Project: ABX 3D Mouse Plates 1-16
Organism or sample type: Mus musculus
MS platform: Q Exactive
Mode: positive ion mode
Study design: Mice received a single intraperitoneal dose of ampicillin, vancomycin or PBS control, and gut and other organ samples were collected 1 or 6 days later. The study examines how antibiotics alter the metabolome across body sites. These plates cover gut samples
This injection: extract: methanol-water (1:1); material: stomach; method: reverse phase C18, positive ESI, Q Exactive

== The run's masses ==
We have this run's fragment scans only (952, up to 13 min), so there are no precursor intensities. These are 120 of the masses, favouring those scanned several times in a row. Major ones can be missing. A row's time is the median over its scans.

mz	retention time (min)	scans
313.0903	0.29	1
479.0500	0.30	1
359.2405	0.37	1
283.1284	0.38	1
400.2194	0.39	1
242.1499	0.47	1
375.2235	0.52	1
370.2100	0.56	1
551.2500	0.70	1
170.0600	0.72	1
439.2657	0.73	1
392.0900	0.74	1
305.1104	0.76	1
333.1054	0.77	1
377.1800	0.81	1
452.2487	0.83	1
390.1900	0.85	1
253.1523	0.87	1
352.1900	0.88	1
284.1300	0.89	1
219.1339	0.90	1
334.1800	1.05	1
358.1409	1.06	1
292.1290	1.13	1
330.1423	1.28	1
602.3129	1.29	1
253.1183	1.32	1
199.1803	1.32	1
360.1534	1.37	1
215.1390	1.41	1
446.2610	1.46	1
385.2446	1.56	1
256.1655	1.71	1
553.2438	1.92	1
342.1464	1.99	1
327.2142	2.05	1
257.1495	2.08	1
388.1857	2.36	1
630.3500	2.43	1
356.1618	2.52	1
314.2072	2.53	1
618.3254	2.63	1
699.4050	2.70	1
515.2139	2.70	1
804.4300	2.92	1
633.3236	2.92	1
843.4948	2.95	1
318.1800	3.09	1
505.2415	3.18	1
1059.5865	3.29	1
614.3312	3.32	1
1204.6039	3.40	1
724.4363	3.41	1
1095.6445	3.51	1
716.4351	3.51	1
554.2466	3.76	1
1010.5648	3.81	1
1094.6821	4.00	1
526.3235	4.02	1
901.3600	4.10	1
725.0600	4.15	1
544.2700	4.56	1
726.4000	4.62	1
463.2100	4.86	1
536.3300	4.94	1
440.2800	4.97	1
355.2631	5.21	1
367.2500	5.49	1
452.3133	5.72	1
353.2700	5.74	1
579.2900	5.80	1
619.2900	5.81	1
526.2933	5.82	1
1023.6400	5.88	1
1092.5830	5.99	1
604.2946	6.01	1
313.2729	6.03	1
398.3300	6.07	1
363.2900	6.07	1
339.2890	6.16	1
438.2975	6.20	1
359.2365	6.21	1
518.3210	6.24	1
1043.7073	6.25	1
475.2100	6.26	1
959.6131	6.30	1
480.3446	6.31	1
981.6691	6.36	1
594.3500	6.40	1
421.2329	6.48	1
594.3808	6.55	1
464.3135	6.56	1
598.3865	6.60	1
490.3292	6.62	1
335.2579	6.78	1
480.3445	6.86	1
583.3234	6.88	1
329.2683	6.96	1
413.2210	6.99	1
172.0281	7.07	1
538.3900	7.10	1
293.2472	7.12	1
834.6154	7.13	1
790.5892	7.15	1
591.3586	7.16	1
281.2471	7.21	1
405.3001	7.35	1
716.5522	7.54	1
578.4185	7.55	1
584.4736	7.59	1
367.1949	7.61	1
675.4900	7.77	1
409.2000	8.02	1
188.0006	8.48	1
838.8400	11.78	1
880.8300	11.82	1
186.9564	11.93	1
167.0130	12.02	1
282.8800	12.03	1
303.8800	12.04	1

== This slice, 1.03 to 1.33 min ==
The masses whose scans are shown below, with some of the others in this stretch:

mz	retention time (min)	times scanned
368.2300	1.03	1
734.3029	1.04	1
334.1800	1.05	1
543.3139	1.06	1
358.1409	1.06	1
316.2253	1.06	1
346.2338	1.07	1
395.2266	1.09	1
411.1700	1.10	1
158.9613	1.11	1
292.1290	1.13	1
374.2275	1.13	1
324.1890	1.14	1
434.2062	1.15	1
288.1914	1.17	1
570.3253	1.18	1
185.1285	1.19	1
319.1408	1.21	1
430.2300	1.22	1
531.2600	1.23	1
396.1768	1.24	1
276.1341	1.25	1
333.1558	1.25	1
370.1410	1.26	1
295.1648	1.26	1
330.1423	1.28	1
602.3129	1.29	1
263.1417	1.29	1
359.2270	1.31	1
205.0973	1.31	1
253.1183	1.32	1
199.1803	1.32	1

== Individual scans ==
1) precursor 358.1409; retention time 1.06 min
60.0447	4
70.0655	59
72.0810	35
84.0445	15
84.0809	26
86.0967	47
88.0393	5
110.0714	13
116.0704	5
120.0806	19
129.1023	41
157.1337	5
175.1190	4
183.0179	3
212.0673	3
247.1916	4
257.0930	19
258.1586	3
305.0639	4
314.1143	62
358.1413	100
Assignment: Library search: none. No confident formula. By mass alone: 157.1337 C8H17N2O+, 129.1023 C6H13N2O+, 120.0806 C8H10N+, 116.0704 C5H10NO2+, 110.0714 C5H8N3+, 88.0393 C3H6NO2+, 86.0967 C5H12N+, 84.0809 C5H10N+, 84.0445 C4H6NO+, 72.0810 C4H10N+, 70.0655 C4H8N+, 60.0447 C2H6NO+.

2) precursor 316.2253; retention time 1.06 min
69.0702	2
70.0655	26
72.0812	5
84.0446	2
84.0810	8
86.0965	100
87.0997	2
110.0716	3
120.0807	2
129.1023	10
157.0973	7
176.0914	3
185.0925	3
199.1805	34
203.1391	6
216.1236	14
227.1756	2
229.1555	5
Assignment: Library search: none. No confident formula. By mass alone: 86.0965 C5H12N+, 84.0810 C5H10N+, 70.0655 C4H8N+.

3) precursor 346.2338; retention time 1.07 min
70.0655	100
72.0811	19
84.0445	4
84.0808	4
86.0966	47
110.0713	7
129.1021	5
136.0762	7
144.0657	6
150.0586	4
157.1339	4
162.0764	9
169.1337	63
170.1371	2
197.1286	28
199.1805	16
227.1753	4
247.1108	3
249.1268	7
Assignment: C16H32N3O5+; most likely C16H31N3O5 as [M+H]+. No structure assigned. Class: Polypeptides. This scan alone may not settle the call.
Annotated peaks: 227.1753 C12H23N2O2+; 199.1805 C11H23N2O+; 197.1286 C10H17N2O2+; 169.1337 C9H17N2O+; 162.0764 C6H12NO4+; 157.1339 C8H17N2O+; 144.0657 C6H10NO3+; 136.0762 C8H10NO+; 129.1021 C6H13N2O+; 110.0713 C5H8N3+; 86.0966 C5H12N+; 84.0808 C5H10N+; 72.0811 C4H10N+; 70.0655 C4H8N+

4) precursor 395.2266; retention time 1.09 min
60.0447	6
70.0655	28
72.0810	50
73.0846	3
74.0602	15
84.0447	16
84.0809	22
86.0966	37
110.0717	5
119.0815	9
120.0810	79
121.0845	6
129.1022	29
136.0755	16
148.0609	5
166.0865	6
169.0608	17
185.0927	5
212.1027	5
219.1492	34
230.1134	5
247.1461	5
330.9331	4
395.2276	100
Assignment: Tentatively Ile-Ile-Gln, CCC(C)C(N)C(=O)NC(C(=O)NC(CCC(N)=O)C(=O)O)C(C)CC or a related isomer (C17H32N4O5, [M+Na]+). Another ion of the same compound would help confirm this.
Annotated peaks: 395.2276 precursor; 230.1134 C9H16N3O4+; 219.1492 C13H19N2O+; 212.1027 C9H14N3O3+; 185.0927 C8H13N2O3+; 169.0608 C7H9N2O3+; 166.0865 C9H12NO2+; 148.0609 C5H10NO4+; 136.0755 C8H10NO+; 129.1022 C6H13N2O+; 120.0810 C8H10N+; 119.0815 C4H11N2O2+; 110.0717 C5H8N3+; 86.0966 C5H12N+; 84.0809 C5H10N+; 84.0447 C4H6NO+; 74.0602 C3H8NO+; 72.0810 C4H10N+; 70.0655 C4H8N+; 60.0447 C2H6NO+

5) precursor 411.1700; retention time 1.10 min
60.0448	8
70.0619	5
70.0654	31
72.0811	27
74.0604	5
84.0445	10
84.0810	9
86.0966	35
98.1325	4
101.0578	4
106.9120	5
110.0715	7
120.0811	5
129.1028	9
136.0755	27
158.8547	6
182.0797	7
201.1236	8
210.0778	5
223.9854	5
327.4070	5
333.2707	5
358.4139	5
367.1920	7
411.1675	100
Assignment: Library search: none. No confident formula. By mass alone: 129.1028 C6H13N2O+, 120.0811 C8H10N+, 110.0715 C5H8N3+, 86.0966 C5H12N+, 84.0810 C5H10N+, 84.0445 C4H6NO+, 74.0604 C3H8NO+, 72.0811 C4H10N+, 70.0654 C4H8N+, 60.0448 C2H6NO+.

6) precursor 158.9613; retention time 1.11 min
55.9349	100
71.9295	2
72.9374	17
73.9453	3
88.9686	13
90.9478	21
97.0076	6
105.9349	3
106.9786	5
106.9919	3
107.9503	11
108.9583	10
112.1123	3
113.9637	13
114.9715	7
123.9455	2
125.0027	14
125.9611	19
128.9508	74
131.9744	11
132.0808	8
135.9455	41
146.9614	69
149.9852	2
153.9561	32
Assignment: Reads as salt cluster ion.

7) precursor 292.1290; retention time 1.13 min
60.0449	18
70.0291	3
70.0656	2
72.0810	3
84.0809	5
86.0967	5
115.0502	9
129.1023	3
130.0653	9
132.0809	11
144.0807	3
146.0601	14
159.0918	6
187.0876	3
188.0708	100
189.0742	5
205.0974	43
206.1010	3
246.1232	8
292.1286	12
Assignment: [M+H]+ of C14H17N3O4; probably NC(CO)C(=O)NC(Cc1c[nH]c2ccccc12)C(=O)O or a near isomer.
Annotated peaks: 292.1286 precursor; 246.1232 C13H16N3O2+ (CH2O2 lost); 205.0974 C11H13N2O2+ (C3H5NO2 lost); 188.0708 C11H10NO2+; 159.0918 C10H11N2+; 146.0601 C9H8NO+; 132.0809 C9H10N+; 130.0653 C9H8N+; 115.0502 C4H7N2O2+; 86.0967 C5H12N+; 84.0809 C5H10N+; 60.0449 C2H6NO+

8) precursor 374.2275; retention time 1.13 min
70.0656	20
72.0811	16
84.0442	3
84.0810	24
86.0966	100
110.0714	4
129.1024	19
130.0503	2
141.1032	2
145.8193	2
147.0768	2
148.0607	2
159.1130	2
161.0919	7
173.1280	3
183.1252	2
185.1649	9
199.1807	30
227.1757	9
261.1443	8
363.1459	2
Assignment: Tentatively Ile-Ile-Glu, CCC(C)C(N)C(=O)NC(C(=O)NC(CCC(=O)O)C(=O)O)C(C)CC or a related isomer (C17H31N3O6, [M+H]+).
Possible structures for C17H31N3O6 [M+H]+ (probability): Ile-Ile-Glu, CCC(C)C(N)C(=O)NC(C(=O)NC(CCC(=O)O)C(=O)O)C(C)CC (16%); Leu-Leu-Glu, CC(C)CC(N)C(=O)NC(CC(C)C)C(=O)NC(CCC(=O)O)C(=O)O (10%); Ile-Leu-Glu, CCC(C)C(N)C(=O)NC(CC(C)C)C(=O)NC(CCC(=O)O)C(=O)O (7%); Leu-Ile-Glu, CCC(C)C(NC(=O)C(N)CC(C)C)C(=O)NC(CCC(=O)O)C(=O)O (5%); not listed (62%)
Annotated peaks: 261.1443 C11H21N2O5+; 227.1757 C12H23N2O2+; 199.1807 C11H23N2O+; 185.1649 C10H21N2O+; 161.0919 C6H13N2O3+; 129.1024 C6H13N2O+; 86.0966 C5H12N+; 84.0810 C5H10N+; 72.0811 C4H10N+; 70.0656 C4H8N+

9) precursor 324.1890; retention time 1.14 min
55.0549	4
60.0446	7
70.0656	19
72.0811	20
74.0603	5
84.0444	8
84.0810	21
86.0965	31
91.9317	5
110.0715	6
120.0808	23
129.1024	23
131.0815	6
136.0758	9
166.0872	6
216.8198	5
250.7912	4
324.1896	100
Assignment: Ion formula probably C14H27N3NaO4+.
Annotated peaks: 324.1896 precursor; 166.0872 C9H12NO2+; 136.0758 C8H10NO+; 131.0815 C5H11N2O2+; 129.1024 C6H13N2O+; 120.0808 C8H10N+; 110.0715 C5H8N3+; 86.0965 C5H12N+; 84.0810 C5H10N+; 84.0444 C4H6NO+; 74.0603 C3H8NO+; 72.0811 C4H10N+; 70.0656 C4H8N+; 60.0446 C2H6NO+; 55.0549 C4H7+

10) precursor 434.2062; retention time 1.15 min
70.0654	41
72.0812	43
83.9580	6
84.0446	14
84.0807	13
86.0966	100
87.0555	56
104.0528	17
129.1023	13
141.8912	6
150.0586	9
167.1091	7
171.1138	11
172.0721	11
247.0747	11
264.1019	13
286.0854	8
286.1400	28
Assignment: C17H32N5O6S+; most likely C17H31N5O6S as [M+H]+. No structure assigned.
Possible structures for C17H31N5O6S [M+H]+ (probability): CSCCC(NC(=O)C(CC(N)=O)NC(=O)CNC(=O)C(N)CC(C)C)C(=O)O (in silico) (8%); CCC(C)C(N)C(=O)NCC(=O)NC(CC(N)=O)C(=O)NC(CCSC)C(=O)O (in silico) (3%); not listed (89%)
Annotated peaks: 286.1400 C12H20N3O5+; 286.0854 C11H16N3O4S+; 264.1019 C9H18N3O4S+; 247.0747 C9H15N2O4S+; 172.0721 C6H10N3O3+; 171.1138 C8H15N2O2+; 150.0586 C5H12NO2S+; 129.1023 C6H13N2O+; 104.0528 C4H10NS+; 87.0555 C3H7N2O+; 86.0966 C5H12N+; 84.0807 C5H10N+; 84.0446 C4H6NO+; 72.0812 C4H10N+; 70.0654 C4H8N+

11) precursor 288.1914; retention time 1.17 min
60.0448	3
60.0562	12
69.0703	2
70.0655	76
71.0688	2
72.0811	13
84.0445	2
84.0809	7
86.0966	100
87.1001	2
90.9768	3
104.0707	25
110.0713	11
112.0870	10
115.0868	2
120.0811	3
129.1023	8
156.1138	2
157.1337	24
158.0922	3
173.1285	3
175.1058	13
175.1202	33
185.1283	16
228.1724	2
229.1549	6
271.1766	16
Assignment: C13H26N3O4+; most likely C13H25N3O4 as [M+H]+. No structure assigned. This scan alone may not settle the call.
Possible structures for C13H25N3O4 [M+H]+ (probability): Val-Ala-Val, CC(NC(=O)C(N)C(C)C)C(=O)NC(C(=O)O)C(C)C (42%); not listed (58%)
Annotated peaks: 229.1549 C11H21N2O3+ (C2H5NO lost); 185.1283 C9H17N2O2+; 157.1337 C8H17N2O+; 129.1023 C6H13N2O+; 112.0870 C5H10N3+; 110.0713 C5H8N3+; 104.0707 C4H10NO2+; 86.0966 C5H12N+; 84.0809 C5H10N+; 72.0811 C4H10N+; 70.0655 C4H8N+

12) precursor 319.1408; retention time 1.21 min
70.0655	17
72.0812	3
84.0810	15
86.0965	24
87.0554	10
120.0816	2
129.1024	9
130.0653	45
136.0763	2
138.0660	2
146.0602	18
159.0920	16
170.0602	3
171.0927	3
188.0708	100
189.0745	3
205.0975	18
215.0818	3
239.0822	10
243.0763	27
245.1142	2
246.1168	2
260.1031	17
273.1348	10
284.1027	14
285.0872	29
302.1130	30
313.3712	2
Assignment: [M+H]+ of C15H18N4O4; probably Asn-Trp, NC(=O)CC(N)C(=O)NC(Cc1c[nH]c2ccccc12)C(=O)O or a near isomer. Class: Carboxylic acids and derivatives.
Annotated peaks: 302.1130 C15H16N3O4+ (NH3 lost); 284.1027 C15H14N3O3+ (H2O + NH3 lost); 273.1348 C14H17N4O2+ (CH2O2 lost); 260.1031 C13H14N3O3+ (C2H5NO lost); 243.0763 C13H11N2O3+ (C2H8N2O lost); 239.0822 C14H11N2O2+; 205.0975 C11H13N2O2+; 188.0708 C11H10NO2+; 159.0920 C10H11N2+; 146.0602 C9H8NO+; 130.0653 C9H8N+; 129.1024 C6H13N2O+; 87.0554 C3H7N2O+; 86.0965 C5H12N+; 84.0810 C5H10N+; 70.0655 C4H8N+

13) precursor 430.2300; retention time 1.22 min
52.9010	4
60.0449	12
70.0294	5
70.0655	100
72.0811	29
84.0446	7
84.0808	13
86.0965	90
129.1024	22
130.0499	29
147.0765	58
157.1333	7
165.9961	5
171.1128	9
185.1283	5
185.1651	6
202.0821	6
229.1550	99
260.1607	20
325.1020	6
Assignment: C18H32N5O7+; most likely C18H31N5O7 as [M+H]+. No structure assigned. This scan alone may not settle the call.
Annotated peaks: 260.1607 C11H22N3O4+; 229.1550 C11H21N2O3+; 202.0821 C7H12N3O4+; 185.1651 C10H21N2O+; 185.1283 C9H17N2O2+; 171.1128 C8H15N2O2+; 157.1333 C8H17N2O+; 147.0765 C5H11N2O3+; 130.0499 C5H8NO3+; 129.1024 C6H13N2O+; 86.0965 C5H12N+; 84.0808 C5H10N+; 84.0446 C4H6NO+; 72.0811 C4H10N+; 70.0655 C4H8N+; 70.0294 C3H4NO+; 60.0449 C2H6NO+

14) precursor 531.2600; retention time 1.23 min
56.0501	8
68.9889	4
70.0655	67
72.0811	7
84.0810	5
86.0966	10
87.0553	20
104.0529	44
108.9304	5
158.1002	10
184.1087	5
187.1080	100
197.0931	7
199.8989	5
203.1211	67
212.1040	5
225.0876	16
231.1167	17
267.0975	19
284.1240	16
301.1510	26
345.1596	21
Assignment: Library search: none. No confident formula. By mass alone: 87.0553 C3H7N2O+, 86.0966 C5H12N+, 72.0811 C4H10N+, 70.0655 C4H8N+, 56.0501 C3H6N+.

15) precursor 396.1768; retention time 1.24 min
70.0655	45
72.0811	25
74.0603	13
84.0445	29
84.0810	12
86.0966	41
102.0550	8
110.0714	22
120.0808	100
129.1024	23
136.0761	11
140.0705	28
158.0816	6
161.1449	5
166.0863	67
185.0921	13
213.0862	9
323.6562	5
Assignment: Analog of Glu-Val-Phe (CC(C)C(NC(=O)C(N)CCC(=O)O)C(=O)NC(Cc1ccccc1)C(=O)O); mass difference +1.9793, +O -CH2. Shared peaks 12, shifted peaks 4. Ion C18H26N3O7+, neutral C18H25N3O7. The formula is firmer than the structure.
Annotated peaks: 213.0862 C9H13N2O4+; 185.0921 C8H13N2O3+; 166.0863 C9H12NO2+; 158.0816 C7H12NO3+; 140.0705 C7H10NO2+; 136.0761 C8H10NO+; 129.1024 C6H13N2O+; 120.0808 C8H10N+; 110.0714 C5H8N3+; 102.0550 C4H8NO2+; 86.0966 C5H12N+; 84.0810 C5H10N+; 84.0445 C4H6NO+; 74.0603 C3H8NO+; 72.0811 C4H10N+; 70.0655 C4H8N+

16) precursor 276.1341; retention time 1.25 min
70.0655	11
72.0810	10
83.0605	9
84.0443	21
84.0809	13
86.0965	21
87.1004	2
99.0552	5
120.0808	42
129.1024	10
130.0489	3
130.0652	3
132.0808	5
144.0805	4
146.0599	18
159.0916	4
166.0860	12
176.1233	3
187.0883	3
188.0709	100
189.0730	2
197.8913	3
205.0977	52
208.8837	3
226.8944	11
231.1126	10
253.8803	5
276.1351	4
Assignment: Tentatively Alanyl-tryptophan, CC(N)C(=O)NC(Cc1c[nH]c2ccccc12)C(=O)O or a related isomer (C14H17N3O3, [M+H]+).
Annotated peaks: 276.1351 precursor; 231.1126 C13H15N2O2+ (CH3NO lost); 205.0977 C11H13N2O2+ (C3H5NO lost); 188.0709 C11H10NO2+ (C3H8N2O lost); 166.0860 C9H12NO2+; 146.0599 C9H8NO+; 132.0808 C9H10N+; 129.1024 C6H13N2O+; 120.0808 C8H10N+; 99.0552 C4H7N2O+; 86.0965 C5H12N+; 84.0809 C5H10N+; 84.0443 C4H6NO+; 83.0605 C4H7N2+; 72.0810 C4H10N+; 70.0655 C4H8N+

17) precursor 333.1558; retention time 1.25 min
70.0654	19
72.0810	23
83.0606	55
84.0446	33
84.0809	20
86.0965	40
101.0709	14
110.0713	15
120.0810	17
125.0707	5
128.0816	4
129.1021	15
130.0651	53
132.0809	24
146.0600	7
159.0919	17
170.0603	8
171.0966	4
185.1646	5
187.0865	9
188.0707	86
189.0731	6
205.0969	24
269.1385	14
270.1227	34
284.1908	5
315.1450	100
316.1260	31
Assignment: Tentatively Glutaminyl-tryptophan, NC(=O)CCC(N)C(=O)NC(Cc1c[nH]c2ccccc12)C(=O)O or a related isomer (C16H20N4O4, [M+H]+).
Annotated peaks: 315.1450 C16H19N4O3+ (H2O lost); 205.0969 C11H13N2O2+; 188.0707 C11H10NO2+; 187.0865 C11H11N2O+; 170.0603 C11H8NO+; 159.0919 C10H11N2+; 146.0600 C9H8NO+; 132.0809 C9H10N+; 130.0651 C9H8N+; 129.1021 C6H13N2O+; 125.0707 C6H9N2O+; 120.0810 C8H10N+; 110.0713 C5H8N3+; 101.0709 C4H9N2O+; 86.0965 C5H12N+; 84.0809 C5H10N+; 84.0446 C4H6NO+; 83.0606 C4H7N2+; 72.0810 C4H10N+; 70.0654 C4H8N+

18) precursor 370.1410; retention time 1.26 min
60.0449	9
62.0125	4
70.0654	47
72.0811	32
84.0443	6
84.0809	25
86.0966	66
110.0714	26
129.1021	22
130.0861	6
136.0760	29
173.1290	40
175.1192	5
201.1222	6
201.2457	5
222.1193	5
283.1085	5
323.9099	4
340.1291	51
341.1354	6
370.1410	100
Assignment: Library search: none. No confident formula. By mass alone: 173.1290 C8H17N2O2+, 136.0760 C8H10NO+, 130.0861 C6H12NO2+, 129.1021 C6H13N2O+, 110.0714 C5H8N3+, 86.0966 C5H12N+, 84.0809 C5H10N+, 84.0443 C4H6NO+, 72.0811 C4H10N+, 70.0654 C4H8N+, 60.0449 C2H6NO+.

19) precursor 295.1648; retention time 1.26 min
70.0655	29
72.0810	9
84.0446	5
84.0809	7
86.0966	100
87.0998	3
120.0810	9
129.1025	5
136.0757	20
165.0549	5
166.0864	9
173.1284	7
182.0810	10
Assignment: Tentatively H-Leu-Tyr-OH, CC(C)CC(N)C(=O)NC(Cc1ccc(O)cc1)C(=O)O or a related isomer (C15H22N2O4, [M+H]+).
Possible structures for C15H22N2O4 [M+H]+ (probability): H-Leu-Tyr-OH, CC(C)CC(N)C(=O)NC(Cc1ccc(O)cc1)C(=O)O (37%); Ile-Tyr, CCC(C)C(N)C(=O)NC(Cc1ccc(O)cc1)C(=O)O (7%); CC(C)CC(N)C(=O)OC(=O)C(N)Cc1ccc(O)cc1 (5%); not listed (51%)
Annotated peaks: 182.0810 C9H12NO3+; 173.1284 C8H17N2O2+; 166.0864 C9H12NO2+; 165.0549 C9H9O3+; 136.0757 C8H10NO+; 129.1025 C6H13N2O+; 120.0810 C8H10N+; 86.0966 C5H12N+; 84.0809 C5H10N+; 84.0446 C4H6NO+; 72.0810 C4H10N+; 70.0655 C4H8N+

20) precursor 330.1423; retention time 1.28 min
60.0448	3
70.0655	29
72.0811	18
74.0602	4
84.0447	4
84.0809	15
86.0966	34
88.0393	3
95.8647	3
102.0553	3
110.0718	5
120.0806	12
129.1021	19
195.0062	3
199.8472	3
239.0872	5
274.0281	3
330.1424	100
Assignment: C15H21N3NaO4+; most likely C15H21N3O4 as [M+Na]+. No structure assigned. Another ion of the same compound would help confirm this.
Annotated peaks: 330.1424 precursor; 129.1021 C6H13N2O+; 120.0806 C8H10N+; 110.0718 C5H8N3+; 102.0553 C4H8NO2+; 88.0393 C3H6NO2+; 86.0966 C5H12N+; 84.0809 C5H10N+; 84.0447 C4H6NO+; 74.0602 C3H8NO+; 72.0811 C4H10N+; 70.0655 C4H8N+; 60.0448 C2H6NO+

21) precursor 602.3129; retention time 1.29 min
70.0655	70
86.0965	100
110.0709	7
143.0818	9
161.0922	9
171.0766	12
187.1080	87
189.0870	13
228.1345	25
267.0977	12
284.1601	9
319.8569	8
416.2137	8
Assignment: C25H44N7O10+; most likely C25H43N7O10 as [M+H]+. No structure assigned. This scan alone may not settle the call.
Annotated peaks: 416.2137 C17H30N5O7+; 284.1601 C13H22N3O4+; 267.0977 C12H15N2O5+; 228.1345 C10H18N3O3+; 189.0870 C7H13N2O4+; 187.1080 C8H15N2O3+; 171.0766 C7H11N2O3+; 161.0922 C6H13N2O3+; 143.0818 C6H11N2O2+; 110.0709 C5H8N3+; 86.0965 C5H12N+; 70.0655 C4H8N+

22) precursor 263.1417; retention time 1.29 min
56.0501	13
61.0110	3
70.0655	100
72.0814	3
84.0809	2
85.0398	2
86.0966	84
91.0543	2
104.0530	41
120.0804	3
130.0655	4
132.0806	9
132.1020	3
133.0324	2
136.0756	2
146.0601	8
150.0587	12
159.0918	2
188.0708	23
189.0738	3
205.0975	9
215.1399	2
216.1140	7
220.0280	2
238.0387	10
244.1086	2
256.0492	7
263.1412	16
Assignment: C11H23N2O3S+; most likely C11H22N2O3S as [M+H]+. No structure assigned.
Possible structures for C11H22N2O3S [M+H]+ (probability): Leu-met, CSCCC(NC(=O)C(N)CC(C)C)C(=O)O (17%); H-Ile-Met-OH, CCC(C)C(N)C(=O)NC(CCSC)C(=O)O (7%); not listed (76%)
Annotated peaks: 263.1412 precursor; 150.0587 C5H12NO2S+; 132.0806 C9H10N+; 104.0530 C4H10NS+; 86.0966 C5H12N+; 70.0655 C4H8N+; 56.0501 C3H6N+

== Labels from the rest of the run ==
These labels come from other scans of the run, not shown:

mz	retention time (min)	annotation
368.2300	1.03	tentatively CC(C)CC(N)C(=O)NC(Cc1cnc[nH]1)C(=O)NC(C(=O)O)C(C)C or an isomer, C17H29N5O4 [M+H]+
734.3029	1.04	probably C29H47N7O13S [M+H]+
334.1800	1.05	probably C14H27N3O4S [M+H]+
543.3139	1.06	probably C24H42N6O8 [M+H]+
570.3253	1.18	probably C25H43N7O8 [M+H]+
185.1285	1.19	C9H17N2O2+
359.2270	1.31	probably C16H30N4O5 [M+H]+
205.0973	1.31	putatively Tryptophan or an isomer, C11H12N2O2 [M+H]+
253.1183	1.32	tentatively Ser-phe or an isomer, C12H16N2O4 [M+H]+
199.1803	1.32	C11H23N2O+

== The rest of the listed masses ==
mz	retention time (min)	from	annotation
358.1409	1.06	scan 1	unknown
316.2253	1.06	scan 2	unknown
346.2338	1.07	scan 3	probably C16H31N3O5 [M+H]+
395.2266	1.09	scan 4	tentatively Ile-Ile-Gln or an isomer, C17H32N4O5 [M+Na]+
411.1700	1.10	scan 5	unknown
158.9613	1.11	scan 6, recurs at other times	probably a salt cluster ion (perhaps background, or a peak's tail)
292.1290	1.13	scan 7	likely NC(CO)C(=O)NC(Cc1c[nH]c2ccccc12)C(=O)O or an isomer, C14H17N3O4 [M+H]+
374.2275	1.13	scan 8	tentatively Ile-Ile-Glu or an isomer, C17H31N3O6 [M+H]+
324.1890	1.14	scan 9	tentatively C14H27N3NaO4+
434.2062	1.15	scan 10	probably C17H31N5O6S [M+H]+
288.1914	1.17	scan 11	probably C13H25N3O4 [M+H]+
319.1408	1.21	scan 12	likely Asn-Trp or an isomer, C15H18N4O4 [M+H]+
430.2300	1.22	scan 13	probably C18H31N5O7 [M+H]+
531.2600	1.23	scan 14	unknown
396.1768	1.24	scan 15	C18H26N3O7+
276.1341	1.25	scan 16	tentatively Alanyl-tryptophan or an isomer, C14H17N3O3 [M+H]+
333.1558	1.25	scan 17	tentatively Glutaminyl-tryptophan or an isomer, C16H20N4O4 [M+H]+
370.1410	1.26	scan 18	unknown
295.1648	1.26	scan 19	tentatively H-Leu-Tyr-OH or an isomer, C15H22N2O4 [M+H]+
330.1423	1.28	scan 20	probably C15H21N3O4 [M+Na]+
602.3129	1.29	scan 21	probably C25H43N7O10 [M+H]+
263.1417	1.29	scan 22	probably C11H22N2O3S [M+H]+